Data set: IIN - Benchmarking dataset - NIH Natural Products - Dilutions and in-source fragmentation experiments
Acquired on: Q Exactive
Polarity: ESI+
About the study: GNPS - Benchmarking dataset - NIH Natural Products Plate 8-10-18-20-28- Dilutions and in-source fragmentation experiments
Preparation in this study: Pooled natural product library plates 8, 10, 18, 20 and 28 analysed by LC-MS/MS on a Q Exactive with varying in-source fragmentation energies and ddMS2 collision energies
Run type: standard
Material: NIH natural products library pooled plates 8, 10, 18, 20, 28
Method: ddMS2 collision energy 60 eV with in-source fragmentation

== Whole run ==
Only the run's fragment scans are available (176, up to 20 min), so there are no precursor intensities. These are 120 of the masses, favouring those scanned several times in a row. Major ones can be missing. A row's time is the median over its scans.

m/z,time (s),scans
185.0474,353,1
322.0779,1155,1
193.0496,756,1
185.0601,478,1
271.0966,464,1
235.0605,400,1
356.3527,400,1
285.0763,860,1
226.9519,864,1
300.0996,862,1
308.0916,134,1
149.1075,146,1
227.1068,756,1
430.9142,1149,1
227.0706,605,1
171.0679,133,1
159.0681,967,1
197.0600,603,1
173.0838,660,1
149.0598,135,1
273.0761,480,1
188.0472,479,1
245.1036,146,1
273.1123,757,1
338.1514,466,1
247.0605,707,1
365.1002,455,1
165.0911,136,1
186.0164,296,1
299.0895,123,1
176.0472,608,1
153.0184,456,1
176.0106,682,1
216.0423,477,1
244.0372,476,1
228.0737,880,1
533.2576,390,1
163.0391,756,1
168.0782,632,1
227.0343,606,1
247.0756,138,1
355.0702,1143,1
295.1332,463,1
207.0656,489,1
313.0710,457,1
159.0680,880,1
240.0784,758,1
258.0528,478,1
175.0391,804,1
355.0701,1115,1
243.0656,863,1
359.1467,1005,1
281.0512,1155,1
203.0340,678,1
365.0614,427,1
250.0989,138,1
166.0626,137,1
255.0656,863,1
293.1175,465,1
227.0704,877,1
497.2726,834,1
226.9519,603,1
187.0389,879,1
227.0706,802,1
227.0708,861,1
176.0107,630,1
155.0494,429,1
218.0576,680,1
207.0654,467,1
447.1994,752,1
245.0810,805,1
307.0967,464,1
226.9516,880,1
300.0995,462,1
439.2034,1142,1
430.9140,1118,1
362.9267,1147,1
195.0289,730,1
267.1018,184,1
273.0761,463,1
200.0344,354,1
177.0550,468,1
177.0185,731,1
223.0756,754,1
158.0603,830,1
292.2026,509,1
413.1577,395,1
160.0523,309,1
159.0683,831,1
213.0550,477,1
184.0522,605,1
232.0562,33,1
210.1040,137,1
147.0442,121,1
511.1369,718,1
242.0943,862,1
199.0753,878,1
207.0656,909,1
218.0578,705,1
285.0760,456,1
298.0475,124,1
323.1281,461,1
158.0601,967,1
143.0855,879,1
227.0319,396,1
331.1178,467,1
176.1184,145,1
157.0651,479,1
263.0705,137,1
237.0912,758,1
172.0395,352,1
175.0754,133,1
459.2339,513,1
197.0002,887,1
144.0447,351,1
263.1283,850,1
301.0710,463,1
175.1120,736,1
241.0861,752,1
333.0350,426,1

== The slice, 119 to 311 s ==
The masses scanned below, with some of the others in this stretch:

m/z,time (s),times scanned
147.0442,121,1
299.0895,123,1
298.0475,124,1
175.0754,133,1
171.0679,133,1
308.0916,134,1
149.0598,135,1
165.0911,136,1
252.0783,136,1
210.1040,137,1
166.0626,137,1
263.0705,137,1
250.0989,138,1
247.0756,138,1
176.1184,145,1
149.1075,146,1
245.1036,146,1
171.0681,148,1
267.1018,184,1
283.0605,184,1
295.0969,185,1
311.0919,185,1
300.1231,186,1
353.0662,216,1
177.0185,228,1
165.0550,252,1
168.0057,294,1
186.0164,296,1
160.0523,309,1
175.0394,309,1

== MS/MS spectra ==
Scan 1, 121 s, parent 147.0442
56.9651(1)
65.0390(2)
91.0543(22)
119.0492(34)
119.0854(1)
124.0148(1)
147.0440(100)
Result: The ion is C9H7O2+.
Fragment ions:
m/z 147.0440 C9H7O2+ precursor
m/z 119.0492 C8H7O+
m/z 91.0543 C7H7+
m/z 65.0390 C5H5+

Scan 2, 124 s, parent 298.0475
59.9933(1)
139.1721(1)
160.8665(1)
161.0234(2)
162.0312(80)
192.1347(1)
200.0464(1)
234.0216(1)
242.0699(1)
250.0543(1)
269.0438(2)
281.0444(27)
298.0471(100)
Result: Candidate ion formulas, none certain: C12H13NO6P+, score 0.13. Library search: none.

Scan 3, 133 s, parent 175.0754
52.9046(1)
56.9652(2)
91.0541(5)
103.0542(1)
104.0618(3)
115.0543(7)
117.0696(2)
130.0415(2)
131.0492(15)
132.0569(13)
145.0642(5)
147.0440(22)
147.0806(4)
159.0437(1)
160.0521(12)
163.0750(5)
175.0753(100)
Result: The ion is C11H11O2+.
Fragment ions:
m/z 175.0753 C11H11O2+ precursor
m/z 160.0521 C10H8O2+•
m/z 159.0437 C10H7O2+
m/z 147.0806 C10H11O+
m/z 147.0440 C9H7O2+
m/z 145.0642 C10H9O+
m/z 132.0569 C9H8O+•
m/z 131.0492 C9H7O+
m/z 117.0696 C9H9+
m/z 115.0543 C9H7+
m/z 104.0618 C8H8+•
m/z 103.0542 C8H7+
m/z 91.0541 C7H7+

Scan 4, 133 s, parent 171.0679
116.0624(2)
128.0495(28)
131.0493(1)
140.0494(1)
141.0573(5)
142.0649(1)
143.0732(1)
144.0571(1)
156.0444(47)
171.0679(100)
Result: Reads as calcium adduct ion (CaC5H13N3O+).

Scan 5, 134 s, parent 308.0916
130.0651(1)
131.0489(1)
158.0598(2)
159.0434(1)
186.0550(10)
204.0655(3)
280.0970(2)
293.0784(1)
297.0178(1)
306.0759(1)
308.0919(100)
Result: The ion is C18H14NO4+.
Fragment ions:
m/z 308.0919 C18H14NO4+ precursor
m/z 280.0970 C17H14NO3+
m/z 204.0655 C11H10NO3+
m/z 186.0550 C11H8NO2+
m/z 159.0434 C10H7O2+
m/z 158.0598 C10H8NO+
m/z 131.0489 C9H7O+
m/z 130.0651 C9H8N+

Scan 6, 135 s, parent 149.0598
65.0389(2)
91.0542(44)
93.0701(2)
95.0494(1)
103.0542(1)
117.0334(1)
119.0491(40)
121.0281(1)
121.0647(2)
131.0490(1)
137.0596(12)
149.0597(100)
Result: The ion is C9H9O2+.
Fragment ions:
m/z 149.0597 C9H9O2+ precursor
m/z 121.0647 C8H9O+
m/z 119.0491 C8H7O+
m/z 93.0701 C7H9+
m/z 91.0542 C7H7+
m/z 65.0389 C5H5+

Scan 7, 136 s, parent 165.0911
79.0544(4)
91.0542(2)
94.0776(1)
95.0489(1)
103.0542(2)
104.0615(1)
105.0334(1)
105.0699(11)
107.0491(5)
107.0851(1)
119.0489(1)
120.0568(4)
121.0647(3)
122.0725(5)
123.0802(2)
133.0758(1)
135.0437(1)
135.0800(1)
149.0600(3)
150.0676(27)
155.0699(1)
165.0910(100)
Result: The ion is C10H13O2+.
Fragment ions:
m/z 165.0910 C10H13O2+ precursor
m/z 150.0676 C9H10O2+•
m/z 149.0600 C9H9O2+
m/z 135.0437 C8H7O2+
m/z 123.0802 C8H11O+
m/z 122.0725 C8H10O+•
m/z 121.0647 C8H9O+
m/z 120.0568 C8H8O+•
m/z 107.0491 C7H7O+
m/z 105.0699 C8H9+
m/z 103.0542 C8H7+
m/z 91.0542 C7H7+
m/z 79.0544 C6H7+

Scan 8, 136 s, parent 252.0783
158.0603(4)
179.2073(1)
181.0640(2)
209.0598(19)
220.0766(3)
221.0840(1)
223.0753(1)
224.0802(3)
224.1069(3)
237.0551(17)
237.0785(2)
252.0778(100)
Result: Best ion formula, uncertain: C13H15ClNO2+.
Fragment ions:
m/z 252.0778 C13H15ClNO2+ precursor
m/z 237.0551 C12H12ClNO2+•
m/z 209.0598 C11H12ClNO+•
m/z 158.0603 C10H8NO+

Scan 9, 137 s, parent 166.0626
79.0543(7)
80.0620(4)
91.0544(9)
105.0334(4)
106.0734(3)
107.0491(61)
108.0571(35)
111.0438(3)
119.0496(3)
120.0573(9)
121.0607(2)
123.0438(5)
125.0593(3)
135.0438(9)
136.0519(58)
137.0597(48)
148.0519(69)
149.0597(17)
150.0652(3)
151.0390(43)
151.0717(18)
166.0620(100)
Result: Losses from the precursor: H2O to 148.0519, CH2O to 136.0519, CH2O2 to 120.0573. Candidate ion formulas, none certain: C5H13NO3P+, score 0.76. Top candidate: [M+H]+ of C5H12NO3P. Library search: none. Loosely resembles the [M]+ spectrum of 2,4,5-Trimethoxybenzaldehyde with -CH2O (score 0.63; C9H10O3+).

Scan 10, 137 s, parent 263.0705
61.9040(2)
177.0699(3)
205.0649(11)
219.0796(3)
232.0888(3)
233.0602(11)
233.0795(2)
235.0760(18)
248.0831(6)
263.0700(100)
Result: The ion is C17H11O3+.
Fragment ions:
m/z 263.0700 C17H11O3+ precursor
m/z 235.0760 C16H11O2+
m/z 233.0602 C16H9O2+
m/z 219.0796 C16H11O+
m/z 205.0649 C15H9O+
m/z 177.0699 C14H9+

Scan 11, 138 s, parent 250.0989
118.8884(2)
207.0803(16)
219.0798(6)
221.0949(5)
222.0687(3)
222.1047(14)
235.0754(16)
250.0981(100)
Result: Losses from the precursor: CO to 222.1047, C2H4 to 222.0687. Candidate ion formulas, none certain: C14H17ClNO+, score 0.61; C13H17NO2P+, score 0.38. Top candidate: [M+H]+ of C14H16ClNO. If C14H17ClNO+: fragment formulas: 222.1047 C13H17ClN+, 222.0687 C12H13ClNO+. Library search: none.

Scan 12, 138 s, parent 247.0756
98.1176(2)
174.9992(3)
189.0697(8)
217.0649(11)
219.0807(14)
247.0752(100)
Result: Likely formula C17H10O2 ([M+H]+, ion C17H11O2+).
Fragment ions:
m/z 247.0752 C17H11O2+ precursor
m/z 219.0807 C16H11O+
m/z 217.0649 C16H9O+
m/z 189.0697 C15H9+
Possible structures for C17H10O2 [M+H]+ (probability):
4H-cyclopenta[a]phenanthrene-3,17-dione, O=C1C=Cc2c(ccc3c4c(ccc23)C(=O)C=C4)C1, p=7%
C1=Cc2oc3c4c(ccc(c24)C1)-c1ccccc1O3, p=3%
2H-benzo[b]phenalene-1,7-dione, O=C1CC=c2cccc3c2=C1c1ccccc1C3=O, p=3%
none of these, p=87%

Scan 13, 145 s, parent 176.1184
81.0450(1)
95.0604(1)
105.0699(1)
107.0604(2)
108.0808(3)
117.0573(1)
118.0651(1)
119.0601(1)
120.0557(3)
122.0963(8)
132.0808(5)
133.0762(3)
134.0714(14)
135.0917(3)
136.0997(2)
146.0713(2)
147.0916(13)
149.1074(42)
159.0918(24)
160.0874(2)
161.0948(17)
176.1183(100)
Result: Likely formula C10H13N3 ([M+H]+, ion C10H14N3+).
Fragment ions:
m/z 176.1183 C10H14N3+ precursor
m/z 161.0948 C9H11N3+•
m/z 160.0874 C9H10N3+
m/z 159.0918 C10H11N2+
m/z 149.1074 C9H13N2+
m/z 147.0916 C9H11N2+
m/z 146.0713 C8H8N3+
m/z 135.0917 C8H11N2+
m/z 134.0714 C7H8N3+
m/z 133.0762 C8H9N2+
m/z 132.0808 C9H10N+
m/z 122.0963 C8H12N+
m/z 120.0557 C6H6N3+
m/z 108.0808 C7H10N+
m/z 107.0604 C6H7N2+

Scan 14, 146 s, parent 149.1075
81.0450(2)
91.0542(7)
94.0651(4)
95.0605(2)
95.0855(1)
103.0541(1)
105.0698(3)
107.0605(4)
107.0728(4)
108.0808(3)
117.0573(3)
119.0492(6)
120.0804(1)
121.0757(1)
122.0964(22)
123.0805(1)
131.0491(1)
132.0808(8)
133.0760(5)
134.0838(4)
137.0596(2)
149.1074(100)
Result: The ion is C9H13N2+.
Fragment ions:
m/z 149.1074 C9H13N2+ precursor
m/z 134.0838 C8H10N2+•
m/z 133.0760 C8H9N2+
m/z 132.0808 C9H10N+
m/z 122.0964 C8H12N+
m/z 121.0757 C7H9N2+
m/z 120.0804 C8H10N+
m/z 117.0573 C8H7N+•
m/z 108.0808 C7H10N+
m/z 107.0728 C7H9N+•
m/z 107.0605 C6H7N2+
m/z 105.0698 C8H9+
m/z 103.0541 C8H7+
m/z 95.0855 C7H11+
m/z 95.0605 C5H7N2+
m/z 94.0651 C6H8N+
m/z 91.0542 C7H7+
m/z 81.0450 C4H5N2+

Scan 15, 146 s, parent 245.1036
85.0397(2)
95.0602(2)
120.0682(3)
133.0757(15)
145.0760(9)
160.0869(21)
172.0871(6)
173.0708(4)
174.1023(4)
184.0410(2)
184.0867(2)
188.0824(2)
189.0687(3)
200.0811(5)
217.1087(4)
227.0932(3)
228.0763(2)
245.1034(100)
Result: Likely formula C12H12N4O2 ([M+H]+, ion C12H13N4O2+).
Fragment ions:
m/z 245.1034 C12H13N4O2+ precursor
m/z 228.0763 C12H10N3O2+
m/z 227.0932 C12H11N4O+
m/z 217.1087 C11H13N4O+
m/z 200.0811 C11H10N3O+
m/z 188.0824 C10H10N3O+
m/z 184.0867 C11H10N3+
m/z 174.1023 C10H12N3+
m/z 173.0708 C10H9N2O+
m/z 172.0871 C10H10N3+
m/z 160.0869 C9H10N3+
m/z 145.0760 C9H9N2+
m/z 133.0757 C8H9N2+
m/z 120.0682 C7H8N2+•
m/z 95.0602 C5H7N2+
m/z 85.0397 C3H5N2O+

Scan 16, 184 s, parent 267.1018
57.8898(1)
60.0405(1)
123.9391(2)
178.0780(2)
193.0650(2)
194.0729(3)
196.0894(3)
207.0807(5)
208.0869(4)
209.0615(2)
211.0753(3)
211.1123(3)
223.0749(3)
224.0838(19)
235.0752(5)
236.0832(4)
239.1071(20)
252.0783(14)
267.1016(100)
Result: The ion is C17H15O3+.
Fragment ions:
m/z 267.1016 C17H15O3+ precursor
m/z 252.0783 C16H12O3+•
m/z 239.1071 C16H15O2+
m/z 236.0832 C16H12O2+•
m/z 235.0752 C16H11O2+
m/z 224.0838 C15H12O2+•
m/z 223.0749 C15H11O2+
m/z 211.1123 C15H15O+
m/z 211.0753 C14H11O2+
m/z 207.0807 C15H11O+
m/z 194.0729 C14H10O+•
m/z 193.0650 C14H9O+

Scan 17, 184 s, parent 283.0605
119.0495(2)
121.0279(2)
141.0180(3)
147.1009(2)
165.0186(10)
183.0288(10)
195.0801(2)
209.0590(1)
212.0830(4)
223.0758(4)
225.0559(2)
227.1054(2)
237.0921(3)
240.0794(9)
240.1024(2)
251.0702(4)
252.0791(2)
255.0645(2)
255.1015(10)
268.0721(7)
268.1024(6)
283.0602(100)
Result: Best ion formula, uncertain: C16H11O5+.

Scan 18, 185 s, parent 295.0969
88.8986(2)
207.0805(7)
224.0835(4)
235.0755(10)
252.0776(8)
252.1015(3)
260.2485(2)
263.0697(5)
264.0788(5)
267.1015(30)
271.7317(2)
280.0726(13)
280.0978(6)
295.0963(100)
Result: The ion is C18H15O4+.
Fragment ions:
m/z 295.0963 C18H15O4+ precursor
m/z 280.0726 C17H12O4+•
m/z 267.1015 C17H15O3+
m/z 264.0788 C17H12O3+•
m/z 263.0697 C17H11O3+
m/z 252.0776 C16H12O3+•
m/z 235.0755 C16H11O2+
m/z 224.0835 C15H12O2+•
m/z 207.0805 C15H11O+

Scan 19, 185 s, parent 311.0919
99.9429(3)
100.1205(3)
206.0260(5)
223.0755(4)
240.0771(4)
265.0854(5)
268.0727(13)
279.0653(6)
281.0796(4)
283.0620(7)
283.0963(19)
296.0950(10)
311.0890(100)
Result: Losses from the precursor: CO to 283.0963, CH4O to 279.0653, CH2O2 to 265.0854. No formula scored well. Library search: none.

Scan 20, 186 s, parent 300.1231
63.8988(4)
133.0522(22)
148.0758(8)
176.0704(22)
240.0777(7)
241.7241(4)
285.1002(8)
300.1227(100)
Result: Likely formula C17H17NO4 ([M+H]+, ion C17H18NO4+).
Fragment ions:
m/z 300.1227 C17H18NO4+ precursor
m/z 285.1002 C16H15NO4+•
m/z 240.0777 C15H12O3+•
m/z 176.0704 C10H10NO2+
m/z 148.0758 C9H10NO+
m/z 133.0522 C8H7NO+•

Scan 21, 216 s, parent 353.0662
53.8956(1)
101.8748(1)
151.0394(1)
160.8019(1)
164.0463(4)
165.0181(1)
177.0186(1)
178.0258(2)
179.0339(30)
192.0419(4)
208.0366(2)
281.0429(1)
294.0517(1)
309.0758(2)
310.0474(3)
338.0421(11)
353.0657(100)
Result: [M+H]+ of Daphnoretin (C19H12O7); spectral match. o1c(=O)c(Oc2ccc3ccc(=O)oc3c2)cc2cc(OC)c(O)cc12. Class: Coumarins and derivatives.
Fragment ions:
m/z 353.0657 C19H13O7+ precursor
m/z 338.0421 C18H10O7+•
m/z 310.0474 C17H10O6+•
m/z 309.0758 C18H13O5+
m/z 192.0419 C10H8O4+•
m/z 179.0339 C9H7O4+
m/z 177.0186 C9H5O4+
m/z 164.0463 C9H8O3+•

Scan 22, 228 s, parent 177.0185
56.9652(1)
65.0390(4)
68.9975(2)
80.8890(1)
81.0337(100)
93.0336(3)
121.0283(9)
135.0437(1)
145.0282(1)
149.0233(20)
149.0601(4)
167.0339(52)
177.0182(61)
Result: Best ion formula, uncertain: C9H5O4+.

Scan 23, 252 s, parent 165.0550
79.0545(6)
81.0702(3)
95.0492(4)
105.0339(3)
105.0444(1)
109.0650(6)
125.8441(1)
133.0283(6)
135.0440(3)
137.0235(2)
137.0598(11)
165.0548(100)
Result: The ion is C9H9O3+.
Fragment ions:
m/z 165.0548 C9H9O3+ precursor
m/z 137.0598 C8H9O2+
m/z 137.0235 C7H5O3+
m/z 135.0440 C8H7O2+
m/z 133.0283 C8H5O2+
m/z 109.0650 C7H9O+
m/z 105.0339 C7H5O+
m/z 95.0492 C6H7O+
m/z 81.0702 C6H9+
m/z 79.0545 C6H7+

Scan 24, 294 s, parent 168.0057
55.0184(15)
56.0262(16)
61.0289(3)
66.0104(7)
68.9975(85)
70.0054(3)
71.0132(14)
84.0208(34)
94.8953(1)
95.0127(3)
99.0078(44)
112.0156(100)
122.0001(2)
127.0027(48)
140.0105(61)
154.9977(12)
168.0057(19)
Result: Losses from the precursor: CO to 140.0105. Candidate ion formulas, none certain: C3H7NO5P+, score 0.79. Top candidate: [M+H]+ of C3H6NO5P. If C3H7NO5P+: fragments: 140.0105 C2H7NO4P+, 112.0156 CH7NO3P+, 71.0132 C3H3O2+, 68.9975 C3HO2+, 55.0184 C3H3O+. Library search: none.

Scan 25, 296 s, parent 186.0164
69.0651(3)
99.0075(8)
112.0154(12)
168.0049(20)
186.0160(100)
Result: Best ion formula, uncertain: C8H5NNaO3+.
Fragment ions:
m/z 186.0160 C8H5NNaO3+ precursor
m/z 99.0075 C4H3O3+

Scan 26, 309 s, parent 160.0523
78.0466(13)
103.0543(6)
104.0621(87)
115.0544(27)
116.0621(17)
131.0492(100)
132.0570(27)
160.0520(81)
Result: Losses from the precursor: CO to 132.0570, CO2 to 116.0621. Fragments with one fitting formula: 115.0544 C9H7+, 103.0543 C8H7+. No formula scored well. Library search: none.

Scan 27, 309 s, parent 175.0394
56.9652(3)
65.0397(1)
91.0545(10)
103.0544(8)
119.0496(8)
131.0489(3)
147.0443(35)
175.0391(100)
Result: The ion is C10H7O3+.
Fragment ions:
m/z 175.0391 C10H7O3+ precursor
m/z 147.0443 C9H7O2+
m/z 131.0489 C9H7O+
m/z 119.0496 C8H7O+
m/z 103.0544 C8H7+
m/z 91.0545 C7H7+

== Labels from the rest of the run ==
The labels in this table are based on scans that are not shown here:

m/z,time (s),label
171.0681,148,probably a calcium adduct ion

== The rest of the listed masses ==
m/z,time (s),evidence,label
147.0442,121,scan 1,C9H7O2+
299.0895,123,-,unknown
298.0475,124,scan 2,unknown
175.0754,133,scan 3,C11H11O2+
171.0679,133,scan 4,probably a calcium adduct ion
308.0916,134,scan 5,C18H14NO4+
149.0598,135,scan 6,C9H9O2+
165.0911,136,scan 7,C10H13O2+
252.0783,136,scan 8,tentatively C13H15ClNO2+
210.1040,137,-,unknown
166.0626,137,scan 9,unknown
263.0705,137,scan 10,C17H11O3+
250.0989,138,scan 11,unknown
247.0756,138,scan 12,probably C17H10O2 [M+H]+
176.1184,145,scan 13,probably C10H13N3 [M+H]+
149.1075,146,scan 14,C9H13N2+
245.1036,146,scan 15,probably C12H12N4O2 [M+H]+
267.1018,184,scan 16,C17H15O3+
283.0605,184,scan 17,tentatively C16H11O5+
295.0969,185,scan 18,C18H15O4+
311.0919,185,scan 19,unknown
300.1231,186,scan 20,probably C17H17NO4 [M+H]+
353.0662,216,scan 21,"putatively Daphnoretin, C19H12O7 [M+H]+"
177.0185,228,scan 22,tentatively C9H5O4+
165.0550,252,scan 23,C9H9O3+
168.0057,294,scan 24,unknown
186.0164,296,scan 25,tentatively C8H5NNaO3+
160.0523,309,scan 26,unknown
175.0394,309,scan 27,C10H7O3+